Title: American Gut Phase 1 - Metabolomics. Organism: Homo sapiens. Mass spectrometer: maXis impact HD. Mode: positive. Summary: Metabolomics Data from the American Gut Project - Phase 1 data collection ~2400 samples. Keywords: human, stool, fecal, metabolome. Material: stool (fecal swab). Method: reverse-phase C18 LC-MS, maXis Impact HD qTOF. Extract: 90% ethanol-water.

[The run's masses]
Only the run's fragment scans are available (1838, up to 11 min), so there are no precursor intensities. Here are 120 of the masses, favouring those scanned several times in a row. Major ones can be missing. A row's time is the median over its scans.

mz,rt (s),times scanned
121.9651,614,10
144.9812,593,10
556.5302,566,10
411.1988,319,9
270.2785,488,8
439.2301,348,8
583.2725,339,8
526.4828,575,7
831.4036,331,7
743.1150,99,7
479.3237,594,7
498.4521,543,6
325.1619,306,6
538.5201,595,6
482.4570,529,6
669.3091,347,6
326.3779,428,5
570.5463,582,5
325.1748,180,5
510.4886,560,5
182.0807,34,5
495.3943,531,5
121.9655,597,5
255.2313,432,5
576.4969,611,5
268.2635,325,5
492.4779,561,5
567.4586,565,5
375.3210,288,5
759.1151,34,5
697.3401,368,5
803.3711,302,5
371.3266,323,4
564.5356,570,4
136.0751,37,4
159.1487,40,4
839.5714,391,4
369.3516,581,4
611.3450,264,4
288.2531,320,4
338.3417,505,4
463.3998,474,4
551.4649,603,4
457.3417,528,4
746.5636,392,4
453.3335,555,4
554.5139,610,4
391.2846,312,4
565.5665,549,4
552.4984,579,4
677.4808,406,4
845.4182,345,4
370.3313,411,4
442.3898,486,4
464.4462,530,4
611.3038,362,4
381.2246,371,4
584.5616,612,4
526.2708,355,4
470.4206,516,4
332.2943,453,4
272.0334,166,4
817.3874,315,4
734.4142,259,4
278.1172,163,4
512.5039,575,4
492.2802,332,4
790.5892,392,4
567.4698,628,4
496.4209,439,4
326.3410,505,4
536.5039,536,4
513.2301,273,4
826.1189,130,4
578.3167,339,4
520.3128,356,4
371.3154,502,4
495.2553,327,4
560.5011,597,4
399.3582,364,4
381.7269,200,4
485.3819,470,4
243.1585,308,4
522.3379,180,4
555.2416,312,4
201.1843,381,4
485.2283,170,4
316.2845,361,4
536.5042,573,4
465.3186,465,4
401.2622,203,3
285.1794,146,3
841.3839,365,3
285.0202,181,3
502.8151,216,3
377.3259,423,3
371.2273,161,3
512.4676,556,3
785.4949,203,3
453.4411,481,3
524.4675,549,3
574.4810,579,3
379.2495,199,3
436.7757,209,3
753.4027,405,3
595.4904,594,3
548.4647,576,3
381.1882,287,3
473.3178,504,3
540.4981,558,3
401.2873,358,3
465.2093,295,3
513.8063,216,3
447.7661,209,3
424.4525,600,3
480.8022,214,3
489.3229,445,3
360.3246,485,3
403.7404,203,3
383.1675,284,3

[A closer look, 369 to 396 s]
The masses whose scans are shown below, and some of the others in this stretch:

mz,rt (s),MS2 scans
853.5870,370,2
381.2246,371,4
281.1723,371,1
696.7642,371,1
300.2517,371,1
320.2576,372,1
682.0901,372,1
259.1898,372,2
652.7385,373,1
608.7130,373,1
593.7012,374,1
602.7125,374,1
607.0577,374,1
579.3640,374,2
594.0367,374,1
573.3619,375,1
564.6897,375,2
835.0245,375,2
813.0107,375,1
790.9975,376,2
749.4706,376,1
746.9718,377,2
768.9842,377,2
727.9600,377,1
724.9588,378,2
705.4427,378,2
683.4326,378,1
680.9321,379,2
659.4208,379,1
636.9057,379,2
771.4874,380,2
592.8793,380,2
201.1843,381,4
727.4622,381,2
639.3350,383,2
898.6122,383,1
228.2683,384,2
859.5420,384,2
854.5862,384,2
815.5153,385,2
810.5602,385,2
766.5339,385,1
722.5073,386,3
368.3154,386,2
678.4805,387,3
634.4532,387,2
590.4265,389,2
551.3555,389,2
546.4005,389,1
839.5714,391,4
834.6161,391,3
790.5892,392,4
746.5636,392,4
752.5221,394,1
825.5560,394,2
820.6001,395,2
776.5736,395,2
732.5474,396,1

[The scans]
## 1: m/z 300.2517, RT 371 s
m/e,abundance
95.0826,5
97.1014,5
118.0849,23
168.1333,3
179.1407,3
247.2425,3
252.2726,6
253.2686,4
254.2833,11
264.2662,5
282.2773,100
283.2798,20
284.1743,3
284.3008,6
Ion C17H34NO3+, likely [M+H]+ of C17H33NO3; structure open. Some main peaks are unassigned, so the spectrum may be mixed.

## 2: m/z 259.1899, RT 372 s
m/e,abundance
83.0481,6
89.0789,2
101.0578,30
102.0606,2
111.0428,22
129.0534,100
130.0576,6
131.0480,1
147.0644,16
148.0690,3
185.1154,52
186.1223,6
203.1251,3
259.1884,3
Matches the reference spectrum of dibutyladipate. Formula C14H26O4, ion [M+H]+, structure CCCCOC(=O)CCCCC(=O)OCCCC. Class: Lipids and lipid-like molecules / Fatty Acyls.
Fragment ions:
  m/z 259.1884 precursor
  m/z 185.1154 C10H17O3+ (*C(=O)CCCCC(=O)OCCCC)
  m/z 147.0644 C6H11O4+ (loss of C8H16)
  m/z 129.0534 C6H9O3+ (loss of C8H18O)
  m/z 111.0428 C6H7O2+
  m/z 83.0481 C5H7O+ (loss of C9H20O3)

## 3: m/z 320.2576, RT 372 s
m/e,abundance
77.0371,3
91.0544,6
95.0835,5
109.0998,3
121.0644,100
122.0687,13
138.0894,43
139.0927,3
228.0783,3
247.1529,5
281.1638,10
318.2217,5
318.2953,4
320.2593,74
Low-mass fragments fit 121.0644 C8H9O+, 91.0544 C7H7+. No formula scored well. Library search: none.

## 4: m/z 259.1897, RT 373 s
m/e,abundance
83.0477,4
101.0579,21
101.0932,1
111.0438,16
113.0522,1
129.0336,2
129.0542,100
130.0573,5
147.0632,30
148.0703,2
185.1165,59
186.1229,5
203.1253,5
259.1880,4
[M+H]+, C14H26O4, C(CC)COC(=O)CCCCC(=O)OCCCC, dibutyladipate [level 2] No standard was run, so an isomer is possible. Belongs to Lipids and lipid-like molecules / Fatty Acyls.
Fragment ions:
  m/z 259.1880 precursor
  m/z 185.1165 C10H17O3+ (*C(=O)CCCCC(=O)OCCCC)
  m/z 129.0542 C6H9O3+ (loss of C8H18O)
  m/z 111.0438 C6H7O2+
  m/z 83.0477 C5H7O+ (loss of C9H20O3)

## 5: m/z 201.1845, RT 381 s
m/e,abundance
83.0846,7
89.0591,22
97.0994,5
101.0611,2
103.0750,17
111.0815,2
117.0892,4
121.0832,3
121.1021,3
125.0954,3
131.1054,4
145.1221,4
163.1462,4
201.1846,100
The ion is C12H25O2+. Confidence 1.00. Likely class: Fatty Acyls.
Fragment ions:
  m/z 201.1846 precursor
  m/z 145.1221 C8H17O2+ (loss of C4H8)
  m/z 131.1054 C7H15O2+ (loss of C5H10)
  m/z 103.0750 C5H11O2+ (loss of C7H14)
  m/z 83.0846 C6H11+ (loss of C6H14O2)

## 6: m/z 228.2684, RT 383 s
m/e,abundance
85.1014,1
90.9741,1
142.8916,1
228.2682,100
The ion is C15H34N+.

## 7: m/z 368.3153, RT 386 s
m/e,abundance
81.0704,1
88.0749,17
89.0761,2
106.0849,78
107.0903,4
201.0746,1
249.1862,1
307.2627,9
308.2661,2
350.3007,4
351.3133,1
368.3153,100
Probably FA 18:2 amide of diethanolamine, C22H41NO3, as [M+H]+. Confidence 0.70.
Fragment ions:
  m/z 368.3153 precursor
  m/z 307.2627 C20H35O2+ (loss of C2H7NO)
  m/z 106.0849 C4H12NO2+
  m/z 88.0749 C4H10NO+

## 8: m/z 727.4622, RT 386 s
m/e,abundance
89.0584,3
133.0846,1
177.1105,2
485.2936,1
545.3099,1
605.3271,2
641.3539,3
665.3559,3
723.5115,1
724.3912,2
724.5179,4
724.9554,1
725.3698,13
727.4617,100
Low-mass fragments fit 89.0584 C4H9O2+. Commonly read as 89.0584 (polyethylene glycol unit), though other structures fit. No formula scored well. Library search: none.

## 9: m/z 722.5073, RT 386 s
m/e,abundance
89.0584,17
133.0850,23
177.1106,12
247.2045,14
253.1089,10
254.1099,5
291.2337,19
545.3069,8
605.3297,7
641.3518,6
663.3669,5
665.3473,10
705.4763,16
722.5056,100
Tentative composition C37H72NO12+.

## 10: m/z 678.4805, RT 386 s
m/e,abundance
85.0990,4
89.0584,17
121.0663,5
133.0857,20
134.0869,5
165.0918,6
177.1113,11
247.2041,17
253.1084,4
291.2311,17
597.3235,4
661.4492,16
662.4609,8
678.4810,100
Mass differences fit NH3 to 661.4492. Low-mass fragments fit 133.0857 C6H13O3+, 89.0584 C4H9O2+. Commonly read as 133.0857 (polyethylene glycol unit), 89.0584 (polyethylene glycol unit), though other structures fit. No formula scored well. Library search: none. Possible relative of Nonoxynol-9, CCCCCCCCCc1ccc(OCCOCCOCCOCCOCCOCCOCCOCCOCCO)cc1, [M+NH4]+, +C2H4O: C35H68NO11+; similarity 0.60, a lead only.

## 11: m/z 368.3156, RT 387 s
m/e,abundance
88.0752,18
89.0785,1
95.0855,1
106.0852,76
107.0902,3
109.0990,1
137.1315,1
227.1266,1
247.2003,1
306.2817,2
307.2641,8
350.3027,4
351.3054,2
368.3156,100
Probably FA 18:2 amide of diethanolamine, C22H41NO3, as [M+H]+. Confidence 0.70.
Fragment ions:
  m/z 368.3156 precursor
  m/z 350.3027 C22H40NO2+ (loss of H2O)
  m/z 106.0852 C4H12NO2+
  m/z 88.0752 C4H10NO+

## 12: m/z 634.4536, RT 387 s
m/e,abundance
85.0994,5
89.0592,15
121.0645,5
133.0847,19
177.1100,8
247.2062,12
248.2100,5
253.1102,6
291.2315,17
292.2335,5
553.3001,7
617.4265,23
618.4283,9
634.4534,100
Mass differences fit NH3 to 617.4265. Low-mass fragments fit 121.0645 C8H9O+, 89.0592 C4H9O2+. Commonly read as 89.0592 (polyethylene glycol unit), though other structures fit. No formula scored well. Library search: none.

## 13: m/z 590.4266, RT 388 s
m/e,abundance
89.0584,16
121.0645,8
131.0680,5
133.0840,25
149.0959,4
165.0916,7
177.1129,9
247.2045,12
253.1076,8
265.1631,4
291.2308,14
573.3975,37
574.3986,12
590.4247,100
Tentative composition C31H60NO9+. Confidence 0.79.
Fragment ions:
  m/z 590.4247 precursor
  m/z 573.3975 C31H57O9+ (loss of NH3)
  m/z 291.2308 C19H31O2+
  m/z 265.1631 C12H25O6+
  m/z 253.1076 C16H15NO2+•
  m/z 247.2045 C17H27O+
  m/z 149.0959 C10H13O+
  m/z 121.0645 C8H9O+

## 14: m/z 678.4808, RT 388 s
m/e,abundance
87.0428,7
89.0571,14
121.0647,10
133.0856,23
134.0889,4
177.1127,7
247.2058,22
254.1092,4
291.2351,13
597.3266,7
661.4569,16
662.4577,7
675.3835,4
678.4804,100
Low-mass fragments fit 133.0856 C6H13O3+, 121.0647 C8H9O+, 87.0428 C4H7O2+. Commonly read as 133.0856 (polyethylene glycol unit), though other structures fit. No formula scored well. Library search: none.

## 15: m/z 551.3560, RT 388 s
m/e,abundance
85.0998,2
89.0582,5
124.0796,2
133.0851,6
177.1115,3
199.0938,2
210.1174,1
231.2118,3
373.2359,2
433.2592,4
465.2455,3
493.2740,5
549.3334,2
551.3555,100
[M+Na]+ of C29H52O8; a weak lead is CCCCCCCCCc1ccc(OCCOCCOCCOCCOCCOCCOCCO)cc1 or something close to it. Another ion of the same compound would help confirm this. Confidence 0.51.
Fragment ions:
  m/z 551.3555 precursor
  m/z 493.2740 C25H42NaO8+ (loss of C4H10)
  m/z 465.2455 C23H38NaO8+ (loss of C6H14)
  m/z 199.0938 C8H16NaO4+
  m/z 85.0998 C6H13+

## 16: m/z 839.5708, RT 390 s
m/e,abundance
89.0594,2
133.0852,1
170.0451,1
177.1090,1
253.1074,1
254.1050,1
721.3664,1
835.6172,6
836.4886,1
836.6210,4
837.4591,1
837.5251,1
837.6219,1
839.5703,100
Tentative composition C41H84NaO15+. Another ion of the same compound would help confirm this.

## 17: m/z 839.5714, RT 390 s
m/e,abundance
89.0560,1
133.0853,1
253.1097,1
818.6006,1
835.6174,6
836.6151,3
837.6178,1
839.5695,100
Tentative composition C41H84NaO15+. Another ion of the same compound would help confirm this.

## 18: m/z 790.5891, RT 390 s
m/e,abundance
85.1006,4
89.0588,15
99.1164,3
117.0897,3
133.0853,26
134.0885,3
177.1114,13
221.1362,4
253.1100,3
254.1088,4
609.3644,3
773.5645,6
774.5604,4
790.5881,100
Ion C39H84NO14+, likely [M+NH4]+ of C39H80O14; structure open. Confidence 0.86. Likely class: Organooxygen compounds.
Fragment ions:
  m/z 790.5881 precursor
  m/z 254.1088 C20H14+•
  m/z 221.1362 C10H21O5+
  m/z 177.1114 C8H17O4+
  m/z 133.0853 C6H13O3+
  m/z 117.0897 C6H13O2+
  m/z 99.1164 C7H15+
  m/z 89.0588 C4H9O2+
  m/z 85.1006 C6H13+
Chance of each structure for C39H80O14 [M+NH4]+:
  0.37 CCCCCCCCCCCCCOCCOCCOCCOCCOCCOCCOCCOCCOCCOCCOCCOCCOCCO
  0.06 CC(C)CCCCCCCCCCOCCOCCOCCOCCOCCOCCOCCOCCOCCOCCOCCOCCOCCO
  0.57 not listed

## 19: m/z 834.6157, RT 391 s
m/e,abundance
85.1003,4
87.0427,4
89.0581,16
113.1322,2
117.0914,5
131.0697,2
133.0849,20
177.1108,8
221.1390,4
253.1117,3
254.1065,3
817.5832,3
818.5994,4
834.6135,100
Tentative composition C41H88NO15+. Confidence 0.85. Likely class: Organooxygen compounds.
Fragment ions:
  m/z 834.6135 precursor
  m/z 817.5832 C41H85O15+ (loss of NH3)
  m/z 254.1065 C20H14+•
  m/z 221.1390 C13H19NO2+•
  m/z 177.1108 C8H17O4+
  m/z 133.0849 C6H13O3+
  m/z 131.0697 C6H11O3+
  m/z 113.1322 C8H17+
  m/z 87.0427 C4H7O2+
  m/z 85.1003 C6H13+

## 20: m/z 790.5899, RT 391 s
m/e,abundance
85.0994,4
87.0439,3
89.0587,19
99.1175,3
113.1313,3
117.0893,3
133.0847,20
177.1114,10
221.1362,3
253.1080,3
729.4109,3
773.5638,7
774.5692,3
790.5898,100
Low-mass fragments fit 113.1313 C8H17+, 89.0587 C4H9O2+, 87.0439 C4H7O2+. Commonly read as 89.0587 (polyethylene glycol unit), though other structures fit. No formula scored well. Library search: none.

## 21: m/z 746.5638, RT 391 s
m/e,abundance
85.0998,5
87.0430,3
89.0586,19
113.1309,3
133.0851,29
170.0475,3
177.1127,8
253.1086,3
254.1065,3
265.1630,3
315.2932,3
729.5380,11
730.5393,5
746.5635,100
Low-mass fragments fit 113.1309 C8H17+, 89.0586 C4H9O2+, 87.0430 C4H7O2+, 85.0998 C6H13+. Commonly read as 89.0586 (polyethylene glycol unit), though other structures fit. No formula scored well. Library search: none.

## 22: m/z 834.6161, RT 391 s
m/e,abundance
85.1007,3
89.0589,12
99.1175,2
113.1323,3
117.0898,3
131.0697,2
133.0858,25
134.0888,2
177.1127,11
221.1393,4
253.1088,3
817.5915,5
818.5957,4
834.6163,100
Low-mass fragments fit 133.0858 C6H13O3+, 131.0697 C6H11O3+, 113.1323 C8H17+, 89.0589 C4H9O2+, 85.1007 C6H13+. Commonly read as 133.0858 (polyethylene glycol unit), 89.0589 (polyethylene glycol unit), though other structures fit. No formula scored well. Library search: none.

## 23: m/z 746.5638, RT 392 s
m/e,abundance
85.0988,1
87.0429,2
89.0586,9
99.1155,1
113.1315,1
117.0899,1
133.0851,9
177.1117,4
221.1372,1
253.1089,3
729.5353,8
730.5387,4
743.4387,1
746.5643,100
Mass differences fit NH3 to 729.5353. Low-mass fragments fit 113.1315 C8H17+, 99.1155 C7H15+, 89.0586 C4H9O2+, 87.0429 C4H7O2+. Commonly read as 89.0586 (polyethylene glycol unit), though other structures fit. No formula scored well. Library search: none.

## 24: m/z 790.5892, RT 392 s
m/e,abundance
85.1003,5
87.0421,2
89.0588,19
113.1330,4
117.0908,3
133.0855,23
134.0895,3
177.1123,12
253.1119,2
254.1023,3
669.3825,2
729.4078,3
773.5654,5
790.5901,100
Low-mass fragments fit 133.0855 C6H13O3+, 117.0908 C6H13O2+, 89.0588 C4H9O2+, 85.1003 C6H13+. Commonly read as 133.0855 (polyethylene glycol unit), 89.0588 (polyethylene glycol unit), though other structures fit. No formula scored well. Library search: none.

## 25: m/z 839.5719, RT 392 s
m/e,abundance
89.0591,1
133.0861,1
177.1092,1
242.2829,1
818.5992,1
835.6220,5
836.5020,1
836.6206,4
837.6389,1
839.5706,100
Tentative composition C41H84NaO15+. Another ion of the same compound would help confirm this.

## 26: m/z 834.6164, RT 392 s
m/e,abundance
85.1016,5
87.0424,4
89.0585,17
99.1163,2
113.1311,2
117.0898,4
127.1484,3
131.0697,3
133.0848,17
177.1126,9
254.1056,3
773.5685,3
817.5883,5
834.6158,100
Mass differences fit NH3 to 817.5883. Low-mass fragments fit 131.0697 C6H11O3+, 113.1311 C8H17+, 99.1163 C7H15+, 89.0585 C4H9O2+, 85.1016 C6H13+. Commonly read as 89.0585 (polyethylene glycol unit), though other structures fit. No formula scored well. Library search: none.

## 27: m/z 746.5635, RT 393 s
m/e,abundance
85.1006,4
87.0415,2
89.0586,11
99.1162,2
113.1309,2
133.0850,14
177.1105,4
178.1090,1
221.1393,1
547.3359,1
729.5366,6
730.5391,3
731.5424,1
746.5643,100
Mass differences fit NH3 to 729.5366. Low-mass fragments fit 113.1309 C8H17+, 99.1162 C7H15+, 89.0586 C4H9O2+, 85.1006 C6H13+. Commonly read as 89.0586 (polyethylene glycol unit), though other structures fit. No formula scored well. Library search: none.

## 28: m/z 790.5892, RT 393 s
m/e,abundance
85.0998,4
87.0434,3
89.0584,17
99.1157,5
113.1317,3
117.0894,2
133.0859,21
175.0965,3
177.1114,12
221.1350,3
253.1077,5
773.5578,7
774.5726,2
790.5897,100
Mass differences fit NH3 to 773.5578. Low-mass fragments fit 133.0859 C6H13O3+, 113.1317 C8H17+, 99.1157 C7H15+, 89.0584 C4H9O2+, 87.0434 C4H7O2+, 85.0998 C6H13+. Commonly read as 133.0859 (polyethylene glycol unit), 89.0584 (polyethylene glycol unit), though other structures fit. No formula scored well. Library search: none.

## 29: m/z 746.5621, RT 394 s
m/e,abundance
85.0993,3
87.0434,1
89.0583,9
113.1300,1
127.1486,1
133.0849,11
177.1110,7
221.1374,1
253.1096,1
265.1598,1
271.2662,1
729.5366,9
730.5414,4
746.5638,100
Low-mass fragments fit 89.0583 C4H9O2+, 87.0434 C4H7O2+. Commonly read as 89.0583 (polyethylene glycol unit), though other structures fit. No formula scored well. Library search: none.

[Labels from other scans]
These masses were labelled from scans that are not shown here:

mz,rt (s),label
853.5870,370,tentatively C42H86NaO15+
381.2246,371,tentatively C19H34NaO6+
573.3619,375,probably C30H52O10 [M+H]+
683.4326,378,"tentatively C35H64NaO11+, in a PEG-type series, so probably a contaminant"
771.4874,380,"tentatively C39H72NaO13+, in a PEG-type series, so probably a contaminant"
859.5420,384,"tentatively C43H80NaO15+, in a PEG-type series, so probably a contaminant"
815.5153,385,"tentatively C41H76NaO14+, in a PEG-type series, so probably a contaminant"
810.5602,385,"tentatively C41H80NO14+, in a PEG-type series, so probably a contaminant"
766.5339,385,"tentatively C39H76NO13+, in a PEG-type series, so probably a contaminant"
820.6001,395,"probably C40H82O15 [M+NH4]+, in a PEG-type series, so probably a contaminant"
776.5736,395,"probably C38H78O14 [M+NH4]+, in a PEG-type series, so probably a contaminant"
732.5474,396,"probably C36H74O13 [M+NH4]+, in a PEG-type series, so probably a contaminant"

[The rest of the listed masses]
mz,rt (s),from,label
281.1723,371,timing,"probably [M+Na]+ of the molecule that gives 259.1898 (putatively dibutyladipate), usually a lab contaminant"
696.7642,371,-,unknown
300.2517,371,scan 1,probably C17H33NO3 [M+H]+ (the spectrum may be mixed)
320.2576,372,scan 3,unknown
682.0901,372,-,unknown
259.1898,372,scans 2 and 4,"putatively dibutyladipate, C14H26O4 [M+H]+, usually a lab contaminant"
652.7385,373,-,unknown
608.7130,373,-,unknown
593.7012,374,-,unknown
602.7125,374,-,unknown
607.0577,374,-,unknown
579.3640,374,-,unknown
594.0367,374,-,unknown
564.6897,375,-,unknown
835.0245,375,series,"likely an ethoxylated polymer, one of a series 44.026 Da apart in neutral mass"
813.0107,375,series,"likely an ethoxylated polymer, one of a series 44.026 Da apart in neutral mass"
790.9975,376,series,"likely an ethoxylated polymer, one of a series 44.026 Da apart in neutral mass"
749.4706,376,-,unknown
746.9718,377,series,"likely an ethoxylated polymer, one of a series 44.026 Da apart in neutral mass"
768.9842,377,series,"likely an ethoxylated polymer, one of a series 44.026 Da apart in neutral mass"
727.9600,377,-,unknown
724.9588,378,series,"likely an ethoxylated polymer, one of a series 44.026 Da apart in neutral mass"
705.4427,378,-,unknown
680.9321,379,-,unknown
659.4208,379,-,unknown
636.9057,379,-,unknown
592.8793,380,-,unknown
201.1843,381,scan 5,C12H25O2+
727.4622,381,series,"likely an ethoxylated polymer, one of a series 44.026 Da apart in neutral mass"
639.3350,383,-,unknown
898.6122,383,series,"likely an ethoxylated polymer, one of a series 44.026 Da apart in neutral mass"
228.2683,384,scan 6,probably C15H34N+
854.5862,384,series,"likely an ethoxylated polymer, one of a series 44.026 Da apart in neutral mass"
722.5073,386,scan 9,"tentatively C37H72NO12+, in a PEG-type series, so probably a contaminant"
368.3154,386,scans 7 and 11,"likely FA 18:2 amide of diethanolamine, C22H41NO3 [M+H]+, usually a lab contaminant"
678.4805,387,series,"likely an ethoxylated polymer, one of a series 44.026 Da apart in neutral mass"
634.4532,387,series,"likely an ethoxylated polymer, one of a series 44.026 Da apart in neutral mass"
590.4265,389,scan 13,"tentatively C31H60NO9+, in a PEG-type series, so probably a contaminant"
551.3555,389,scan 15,"tentatively CCCCCCCCCc1ccc(OCCOCCOCCOCCOCCOCCOCCO)cc1 or an isomer, C29H52O8 [M+Na]+, usually a lab contaminant"
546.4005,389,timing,"probably [M+NH4]+ of the molecule that gives 551.3555 (tentatively CCCCCCCCCc1ccc(OCCOCCOCCOCCOCCOCCOCCO)cc1 or an isomer), usually a lab contaminant"
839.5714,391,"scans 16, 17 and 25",tentatively C41H84NaO15+
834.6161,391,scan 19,tentatively C41H88NO15+
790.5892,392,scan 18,probably C39H80O14 [M+NH4]+
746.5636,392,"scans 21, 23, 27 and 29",unknown
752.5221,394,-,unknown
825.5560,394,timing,"probably [M+Na]+ of the molecule that gives 820.6001 (C40H82O15), in a PEG-type series, so probably a contaminant"

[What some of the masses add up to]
- At 372 s, 2 masses probably come from one molecule, putatively dibutyladipate (C14H26O4), usually a lab contaminant: 259.1898 [M+H]+ and 281.1723 [M+Na]+.
- At 389 s, 2 masses probably come from one molecule, tentatively CCCCCCCCCc1ccc(OCCOCCOCCOCCOCCOCCOCCO)cc1 or an isomer (C29H52O8), usually a lab contaminant: 551.3555 [M+Na]+ and 546.4005 [M+NH4]+.
- At 395 s, 2 masses probably come from one molecule, C40H82O15, in a PEG-type series, so probably a contaminant: 820.6001 [M+NH4]+ and 825.5560 [M+Na]+.